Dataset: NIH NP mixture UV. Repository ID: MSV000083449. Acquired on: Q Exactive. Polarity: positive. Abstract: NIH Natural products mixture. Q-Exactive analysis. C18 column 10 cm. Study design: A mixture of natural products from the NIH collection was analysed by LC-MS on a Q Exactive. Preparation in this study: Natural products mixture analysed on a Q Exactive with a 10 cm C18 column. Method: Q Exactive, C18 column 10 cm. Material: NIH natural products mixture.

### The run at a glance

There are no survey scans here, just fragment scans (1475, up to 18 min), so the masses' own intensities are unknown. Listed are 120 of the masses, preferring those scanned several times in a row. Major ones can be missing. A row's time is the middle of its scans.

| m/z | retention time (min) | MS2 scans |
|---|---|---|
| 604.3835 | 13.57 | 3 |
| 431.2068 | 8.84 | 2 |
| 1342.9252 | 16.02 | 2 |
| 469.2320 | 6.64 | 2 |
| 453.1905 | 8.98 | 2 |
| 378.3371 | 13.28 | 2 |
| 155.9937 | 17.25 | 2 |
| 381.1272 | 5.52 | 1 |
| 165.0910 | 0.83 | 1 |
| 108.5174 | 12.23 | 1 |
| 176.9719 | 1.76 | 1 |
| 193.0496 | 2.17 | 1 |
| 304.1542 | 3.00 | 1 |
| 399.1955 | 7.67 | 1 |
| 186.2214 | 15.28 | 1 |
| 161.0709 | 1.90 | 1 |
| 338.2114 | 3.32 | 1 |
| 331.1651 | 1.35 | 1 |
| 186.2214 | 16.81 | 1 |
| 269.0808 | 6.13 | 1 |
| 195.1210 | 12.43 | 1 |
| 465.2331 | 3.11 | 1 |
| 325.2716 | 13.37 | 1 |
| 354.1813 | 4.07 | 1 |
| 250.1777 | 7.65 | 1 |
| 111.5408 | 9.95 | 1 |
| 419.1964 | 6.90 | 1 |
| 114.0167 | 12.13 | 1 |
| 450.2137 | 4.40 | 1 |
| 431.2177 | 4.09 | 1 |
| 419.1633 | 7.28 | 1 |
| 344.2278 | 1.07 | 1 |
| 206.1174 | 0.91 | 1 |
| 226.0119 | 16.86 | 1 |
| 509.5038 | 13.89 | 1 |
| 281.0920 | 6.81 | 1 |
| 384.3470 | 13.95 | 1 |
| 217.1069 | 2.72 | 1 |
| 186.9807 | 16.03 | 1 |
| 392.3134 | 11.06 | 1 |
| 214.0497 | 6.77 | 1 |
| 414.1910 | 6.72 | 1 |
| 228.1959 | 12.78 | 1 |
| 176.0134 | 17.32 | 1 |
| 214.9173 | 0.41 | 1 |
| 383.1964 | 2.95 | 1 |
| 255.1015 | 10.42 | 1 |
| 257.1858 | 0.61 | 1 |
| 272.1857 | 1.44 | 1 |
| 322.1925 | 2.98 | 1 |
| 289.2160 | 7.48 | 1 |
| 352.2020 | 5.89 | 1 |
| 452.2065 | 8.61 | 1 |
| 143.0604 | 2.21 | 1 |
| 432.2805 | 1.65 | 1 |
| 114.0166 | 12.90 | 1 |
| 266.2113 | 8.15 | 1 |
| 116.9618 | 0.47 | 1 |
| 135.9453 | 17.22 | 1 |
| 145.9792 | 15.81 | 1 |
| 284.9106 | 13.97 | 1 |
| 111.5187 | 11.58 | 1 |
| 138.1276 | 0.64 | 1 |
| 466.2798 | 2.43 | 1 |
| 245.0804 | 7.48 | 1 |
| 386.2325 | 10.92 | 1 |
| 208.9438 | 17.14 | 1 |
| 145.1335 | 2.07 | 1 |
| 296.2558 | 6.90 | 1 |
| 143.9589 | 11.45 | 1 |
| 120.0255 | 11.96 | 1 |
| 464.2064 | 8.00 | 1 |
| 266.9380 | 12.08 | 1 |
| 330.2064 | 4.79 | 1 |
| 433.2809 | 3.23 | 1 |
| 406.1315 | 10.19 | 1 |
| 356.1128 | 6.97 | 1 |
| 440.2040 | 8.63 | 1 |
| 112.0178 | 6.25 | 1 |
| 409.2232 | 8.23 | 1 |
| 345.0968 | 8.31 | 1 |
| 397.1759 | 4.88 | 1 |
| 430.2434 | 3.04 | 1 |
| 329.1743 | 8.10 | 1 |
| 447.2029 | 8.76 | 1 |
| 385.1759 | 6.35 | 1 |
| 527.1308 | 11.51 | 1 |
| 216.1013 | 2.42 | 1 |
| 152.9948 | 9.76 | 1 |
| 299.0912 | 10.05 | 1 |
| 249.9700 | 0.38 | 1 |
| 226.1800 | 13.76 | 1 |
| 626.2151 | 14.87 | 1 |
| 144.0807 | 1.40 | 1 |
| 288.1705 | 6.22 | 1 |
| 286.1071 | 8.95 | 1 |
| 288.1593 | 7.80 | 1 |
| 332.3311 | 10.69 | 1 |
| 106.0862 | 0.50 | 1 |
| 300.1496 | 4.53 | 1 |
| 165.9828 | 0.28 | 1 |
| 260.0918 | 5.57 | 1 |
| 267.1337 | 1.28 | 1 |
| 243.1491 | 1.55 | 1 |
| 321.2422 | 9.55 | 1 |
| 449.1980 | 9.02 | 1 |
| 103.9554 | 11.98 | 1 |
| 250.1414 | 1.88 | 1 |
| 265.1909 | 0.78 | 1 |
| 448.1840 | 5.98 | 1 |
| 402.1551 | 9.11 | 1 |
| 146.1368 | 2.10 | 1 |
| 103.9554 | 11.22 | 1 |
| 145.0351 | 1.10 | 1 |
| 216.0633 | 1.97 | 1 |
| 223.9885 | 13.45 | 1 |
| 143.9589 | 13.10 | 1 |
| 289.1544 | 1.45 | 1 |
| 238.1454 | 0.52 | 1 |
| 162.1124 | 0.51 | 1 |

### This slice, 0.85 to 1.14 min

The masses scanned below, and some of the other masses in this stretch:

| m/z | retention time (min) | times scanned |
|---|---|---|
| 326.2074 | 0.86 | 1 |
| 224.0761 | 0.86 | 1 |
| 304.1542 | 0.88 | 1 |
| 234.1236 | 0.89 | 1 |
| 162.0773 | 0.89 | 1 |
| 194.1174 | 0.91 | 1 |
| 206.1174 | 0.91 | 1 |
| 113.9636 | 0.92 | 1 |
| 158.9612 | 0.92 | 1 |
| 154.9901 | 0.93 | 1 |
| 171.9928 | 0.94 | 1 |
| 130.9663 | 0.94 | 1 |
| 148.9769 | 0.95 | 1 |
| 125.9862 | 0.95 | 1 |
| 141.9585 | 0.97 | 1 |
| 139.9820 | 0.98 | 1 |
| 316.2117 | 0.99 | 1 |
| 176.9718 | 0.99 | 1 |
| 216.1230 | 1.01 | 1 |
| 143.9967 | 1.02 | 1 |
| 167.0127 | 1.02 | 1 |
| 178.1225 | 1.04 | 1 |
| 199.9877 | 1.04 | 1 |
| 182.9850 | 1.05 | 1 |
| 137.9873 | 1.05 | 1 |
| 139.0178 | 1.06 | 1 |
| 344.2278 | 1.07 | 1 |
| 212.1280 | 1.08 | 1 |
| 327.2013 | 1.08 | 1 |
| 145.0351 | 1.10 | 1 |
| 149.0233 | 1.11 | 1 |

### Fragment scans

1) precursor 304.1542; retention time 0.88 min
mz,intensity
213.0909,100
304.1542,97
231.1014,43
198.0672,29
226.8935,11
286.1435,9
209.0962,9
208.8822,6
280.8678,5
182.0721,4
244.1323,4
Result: The ion is C17H22NO4+. Class: Amaryllidaceae alkaloids.

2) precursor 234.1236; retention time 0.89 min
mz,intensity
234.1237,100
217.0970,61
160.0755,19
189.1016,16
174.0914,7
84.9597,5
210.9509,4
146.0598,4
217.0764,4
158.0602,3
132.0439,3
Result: Mass differences fit NH3 to 217.0970, CH3NO to 189.1016. Likely NC(=O)N1CC2CC(C1)c1cccc(=O)n1C2 (C12H15N3O2, [M+H]+). Class: Lupin alkaloids.
Structure candidates for C12H15N3O2 [M+H]+, most likely first:
- 70% NC(=O)N1CC2CC(C1)c1cccc(=O)n1C2
- 30% none of these

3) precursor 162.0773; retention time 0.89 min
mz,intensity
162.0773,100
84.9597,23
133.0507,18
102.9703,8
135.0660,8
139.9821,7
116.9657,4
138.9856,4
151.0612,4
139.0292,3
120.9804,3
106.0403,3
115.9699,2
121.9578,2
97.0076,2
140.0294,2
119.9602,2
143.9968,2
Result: Mass differences fit HCN to 135.0660. No formula scored well. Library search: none.

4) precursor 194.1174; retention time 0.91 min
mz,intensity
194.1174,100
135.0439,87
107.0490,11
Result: The ion is C11H16NO2+.

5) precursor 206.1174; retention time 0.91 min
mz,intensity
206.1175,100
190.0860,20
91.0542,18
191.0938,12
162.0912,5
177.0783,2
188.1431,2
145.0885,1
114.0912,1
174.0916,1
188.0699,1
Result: [M+H]+ of C12H15NO2. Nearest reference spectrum Dehydrosalsolidine, c1(OC)cc2c(cc1OC)CCN=C2C; the fit is partial, so an isomer is as likely. (Organoheterocyclic compounds > Dihydroisoquinolines)

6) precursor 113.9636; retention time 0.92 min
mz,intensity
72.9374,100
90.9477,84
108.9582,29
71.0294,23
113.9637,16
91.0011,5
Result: Probably not a sample metabolite as such: iron adduct ion, FeC2H4NO+.

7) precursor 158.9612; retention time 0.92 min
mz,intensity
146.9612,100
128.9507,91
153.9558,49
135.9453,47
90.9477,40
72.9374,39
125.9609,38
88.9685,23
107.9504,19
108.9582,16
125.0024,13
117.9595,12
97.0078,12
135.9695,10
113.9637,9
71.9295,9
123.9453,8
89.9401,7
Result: Reads as inorganic or metal-containing ion.

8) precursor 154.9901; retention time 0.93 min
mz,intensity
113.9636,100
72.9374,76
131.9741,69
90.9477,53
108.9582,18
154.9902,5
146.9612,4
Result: Reads as inorganic or metal-containing ion.

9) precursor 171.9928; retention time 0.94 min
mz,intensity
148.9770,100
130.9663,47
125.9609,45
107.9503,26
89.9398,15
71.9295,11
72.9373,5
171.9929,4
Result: Reads as inorganic or metal-containing ion.

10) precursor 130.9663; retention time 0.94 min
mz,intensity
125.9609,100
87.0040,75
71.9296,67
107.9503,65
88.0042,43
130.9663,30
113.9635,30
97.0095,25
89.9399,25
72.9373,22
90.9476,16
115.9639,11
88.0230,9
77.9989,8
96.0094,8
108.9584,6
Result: Probably not a sample metabolite as such: iron adduct ion, FeC2H5NO2+.

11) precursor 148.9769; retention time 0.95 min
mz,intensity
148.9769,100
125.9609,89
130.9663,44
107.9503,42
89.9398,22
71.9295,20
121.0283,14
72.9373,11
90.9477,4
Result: Reads as inorganic or metal-containing ion.

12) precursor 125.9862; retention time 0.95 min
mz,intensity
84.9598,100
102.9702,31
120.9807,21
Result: Probably not a sample metabolite as such: calcium adduct ion, CaC3H4NO2+.

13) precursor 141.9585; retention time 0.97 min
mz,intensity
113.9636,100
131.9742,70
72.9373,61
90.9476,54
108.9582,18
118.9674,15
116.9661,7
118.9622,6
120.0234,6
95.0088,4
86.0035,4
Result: Reads as inorganic or metal-containing ion.

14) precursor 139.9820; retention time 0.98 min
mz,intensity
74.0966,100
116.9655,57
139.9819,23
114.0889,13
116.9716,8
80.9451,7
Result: Reads as inorganic or metal-containing ion.

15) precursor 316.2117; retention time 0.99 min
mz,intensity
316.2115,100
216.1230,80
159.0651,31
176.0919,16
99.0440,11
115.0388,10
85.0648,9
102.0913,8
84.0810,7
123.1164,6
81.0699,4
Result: [M+H]+ of C16H29NO5; best candidate, uncertain: COC(=O)CCC(=O)OCCN1C(C)(C)CC(O)CC1(C)C.
Structure candidates for C16H29NO5 [M+H]+, most likely first:
- 66% COC(=O)CCC(=O)OCCN1C(C)(C)CC(O)CC1(C)C
- 6% C=C(CC(=O)OC)OOCCN1C(C)(C)CC(O)CC1(C)C
- 3% COC(=O)CCC(=O)OCCN1C(C)(C)CCC(O)C1(C)C
- 25% none of these

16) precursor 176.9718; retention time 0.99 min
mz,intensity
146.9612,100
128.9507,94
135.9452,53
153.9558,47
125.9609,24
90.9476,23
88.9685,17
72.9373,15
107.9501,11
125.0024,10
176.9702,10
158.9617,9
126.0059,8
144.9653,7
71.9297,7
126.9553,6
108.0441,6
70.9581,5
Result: Reads as inorganic or metal-containing ion.

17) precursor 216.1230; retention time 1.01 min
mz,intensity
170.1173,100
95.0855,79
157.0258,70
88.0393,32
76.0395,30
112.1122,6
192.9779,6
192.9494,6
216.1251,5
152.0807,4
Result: Mass differences fit CH2O2 to 170.1173. C10H18NO4+; most likely C10H17NO4 as [M+H]+. No structure assigned. Class: Carboxylic acids and derivatives.
Structure candidates for C10H17NO4 [M+H]+, most likely first:
- 11% 1-hydroxyoct-5-enoylglycine, CCC=CCCC(NCC(=O)O)C(=O)O
- 8% 1-hydroxyoct-3-enoylglycine, CCCCC=CC(NCC(=O)O)C(=O)O
- 6% 1-hydroxyoct-6-enoylglycine, CC=CCCCC(NCC(=O)O)C(=O)O
- 6% 1-hydroxyoct-7-enoylglycine, C=CCCCCC(NCC(=O)O)C(=O)O
- 69% none of these

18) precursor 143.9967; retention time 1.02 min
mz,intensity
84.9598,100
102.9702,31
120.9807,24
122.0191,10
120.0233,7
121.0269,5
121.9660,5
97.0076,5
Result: Reads as inorganic or metal-containing ion.

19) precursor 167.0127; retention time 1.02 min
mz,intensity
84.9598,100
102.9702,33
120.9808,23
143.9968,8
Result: Reads as inorganic or metal-containing ion.

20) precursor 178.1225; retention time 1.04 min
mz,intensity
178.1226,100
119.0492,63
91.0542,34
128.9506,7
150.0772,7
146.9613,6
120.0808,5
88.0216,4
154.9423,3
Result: The ion is C11H16NO+.

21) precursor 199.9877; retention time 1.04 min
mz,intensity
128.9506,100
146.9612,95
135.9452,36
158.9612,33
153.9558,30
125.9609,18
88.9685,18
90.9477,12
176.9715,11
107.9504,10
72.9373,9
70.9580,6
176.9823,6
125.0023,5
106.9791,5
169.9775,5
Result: Reads as inorganic or metal-containing ion.

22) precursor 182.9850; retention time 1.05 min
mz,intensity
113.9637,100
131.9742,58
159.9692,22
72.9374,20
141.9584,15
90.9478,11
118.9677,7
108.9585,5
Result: Reads as inorganic or metal-containing ion.

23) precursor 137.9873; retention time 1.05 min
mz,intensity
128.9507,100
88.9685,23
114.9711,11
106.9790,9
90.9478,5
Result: Reads as inorganic or metal-containing ion.

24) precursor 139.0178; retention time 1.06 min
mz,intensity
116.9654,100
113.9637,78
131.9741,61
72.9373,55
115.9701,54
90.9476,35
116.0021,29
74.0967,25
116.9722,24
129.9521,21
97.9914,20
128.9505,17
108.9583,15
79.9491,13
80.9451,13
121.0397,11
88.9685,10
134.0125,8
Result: No formula scored well. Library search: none.

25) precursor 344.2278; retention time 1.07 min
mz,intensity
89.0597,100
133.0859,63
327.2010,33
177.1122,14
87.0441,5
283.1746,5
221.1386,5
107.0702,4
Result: C14H30O8, seen as [M+NH4]+; assigned to heptaethylene glycol, OCCOCCOCCOCCOCCOCCOCCO. Class: Organooxygen compounds.
Structure candidates for C14H30O8 [M+NH4]+, most likely first:
- 96% heptaethylene glycol, OCCOCCOCCOCCOCCOCCOCCO
- 4% none of these

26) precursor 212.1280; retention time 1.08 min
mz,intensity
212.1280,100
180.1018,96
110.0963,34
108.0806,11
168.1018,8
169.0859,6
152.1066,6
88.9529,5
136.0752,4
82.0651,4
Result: The ion is C11H18NO3+.
Structure candidates for C11H17NO3 [M+H]+, most likely first:
- 11% COC(=O)C1=COC(C)C2CNCCC12
- 4% 3-hydroxy-2-(1-methoxypropyl)-1,6-dimethylpyridin-4-one, CCC(OC)c1c(O)c(=O)cc(C)n1C
- 3% COC(=O)C1CN2CCCC2(C)CC1=O
- 3% COC(=O)C1C(=O)CC2CCN(C)C1C2
- 79% none of these

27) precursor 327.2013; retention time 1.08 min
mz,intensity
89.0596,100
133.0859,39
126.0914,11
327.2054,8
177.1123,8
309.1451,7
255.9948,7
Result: Appears at about the same time as scan 25, and together they fit one molecule, C14H30O8, as [M+NH4]+ there and [M+H]+ here. C14H30O8, seen as [M+H]+; assigned to heptaethylene glycol, OCCOCCOCCOCCOCCOCCOCCO.
Structure candidates for C14H30O8 [M+H]+, most likely first:
- 95% heptaethylene glycol, OCCOCCOCCOCCOCCOCCOCCO
- 5% none of these

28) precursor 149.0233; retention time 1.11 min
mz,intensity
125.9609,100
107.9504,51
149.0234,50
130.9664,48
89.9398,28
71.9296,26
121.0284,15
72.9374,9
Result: Reads as inorganic or metal-containing ion.

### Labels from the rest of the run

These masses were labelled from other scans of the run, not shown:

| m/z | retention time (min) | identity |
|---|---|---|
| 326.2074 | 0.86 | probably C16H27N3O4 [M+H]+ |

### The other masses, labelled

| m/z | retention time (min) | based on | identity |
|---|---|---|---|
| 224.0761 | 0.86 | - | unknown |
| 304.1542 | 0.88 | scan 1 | C17H22NO4+ |
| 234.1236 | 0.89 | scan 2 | likely NC(=O)N1CC2CC(C1)c1cccc(=O)n1C2, C12H15N3O2 [M+H]+ |
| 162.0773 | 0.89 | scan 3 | unknown |
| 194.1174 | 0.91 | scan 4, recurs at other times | C11H16NO2+ (perhaps background, or a peak's tail) |
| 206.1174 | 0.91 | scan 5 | tentatively Dehydrosalsolidine or an isomer, C12H15NO2 [M+H]+ |
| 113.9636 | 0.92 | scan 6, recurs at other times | probably an iron adduct ion (perhaps background, or a peak's tail) |
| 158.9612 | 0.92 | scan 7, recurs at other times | probably an inorganic or metal-containing ion (perhaps background, or a peak's tail) |
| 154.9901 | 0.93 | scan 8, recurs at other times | probably an inorganic or metal-containing ion (perhaps background, or a peak's tail) |
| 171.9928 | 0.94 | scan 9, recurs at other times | probably an inorganic or metal-containing ion (perhaps background, or a peak's tail) |
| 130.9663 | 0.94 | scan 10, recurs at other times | probably an iron adduct ion (perhaps background, or a peak's tail) |
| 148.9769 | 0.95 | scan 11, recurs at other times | probably an inorganic or metal-containing ion (perhaps background, or a peak's tail) |
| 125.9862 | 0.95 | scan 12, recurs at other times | probably a calcium adduct ion (perhaps background, or a peak's tail) |
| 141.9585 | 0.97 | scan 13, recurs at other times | probably an inorganic or metal-containing ion (perhaps background, or a peak's tail) |
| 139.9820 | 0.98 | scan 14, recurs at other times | probably an inorganic or metal-containing ion (perhaps background, or a peak's tail) |
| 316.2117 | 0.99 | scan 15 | tentatively COC(=O)CCC(=O)OCCN1C(C)(C)CC(O)CC1(C)C, C16H29NO5 [M+H]+, usually a lab contaminant |
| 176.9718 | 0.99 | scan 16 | probably an inorganic or metal-containing ion |
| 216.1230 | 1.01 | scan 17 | probably C10H17NO4 [M+H]+ |
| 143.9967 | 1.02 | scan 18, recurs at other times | probably an inorganic or metal-containing ion (perhaps background, or a peak's tail) |
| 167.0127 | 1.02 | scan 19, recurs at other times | probably an inorganic or metal-containing ion (perhaps background, or a peak's tail) |
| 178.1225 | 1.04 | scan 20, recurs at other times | C11H16NO+ (perhaps background, or a peak's tail) |
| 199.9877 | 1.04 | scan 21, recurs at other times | probably an inorganic or metal-containing ion (perhaps background, or a peak's tail) |
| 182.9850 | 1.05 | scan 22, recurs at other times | probably an inorganic or metal-containing ion (perhaps background, or a peak's tail) |
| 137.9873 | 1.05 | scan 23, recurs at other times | probably an inorganic or metal-containing ion (perhaps background, or a peak's tail) |
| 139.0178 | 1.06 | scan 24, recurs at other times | unknown (perhaps background, or a peak's tail) |
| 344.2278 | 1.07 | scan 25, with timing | probably [M+NH4]+ of the molecule that gives 327.2013 (heptaethylene glycol), usually a lab contaminant |
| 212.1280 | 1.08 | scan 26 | C11H18NO3+ |
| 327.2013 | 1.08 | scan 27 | heptaethylene glycol, C14H30O8 [M+H]+, usually a lab contaminant |
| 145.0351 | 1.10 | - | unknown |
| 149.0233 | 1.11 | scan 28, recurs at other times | probably an inorganic or metal-containing ion (perhaps background, or a peak's tail) |

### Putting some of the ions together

- At 1.08 min, 2 masses probably come from one molecule, heptaethylene glycol (C14H30O8), usually a lab contaminant: 327.2013 [M+H]+ and 344.2278 [M+NH4]+.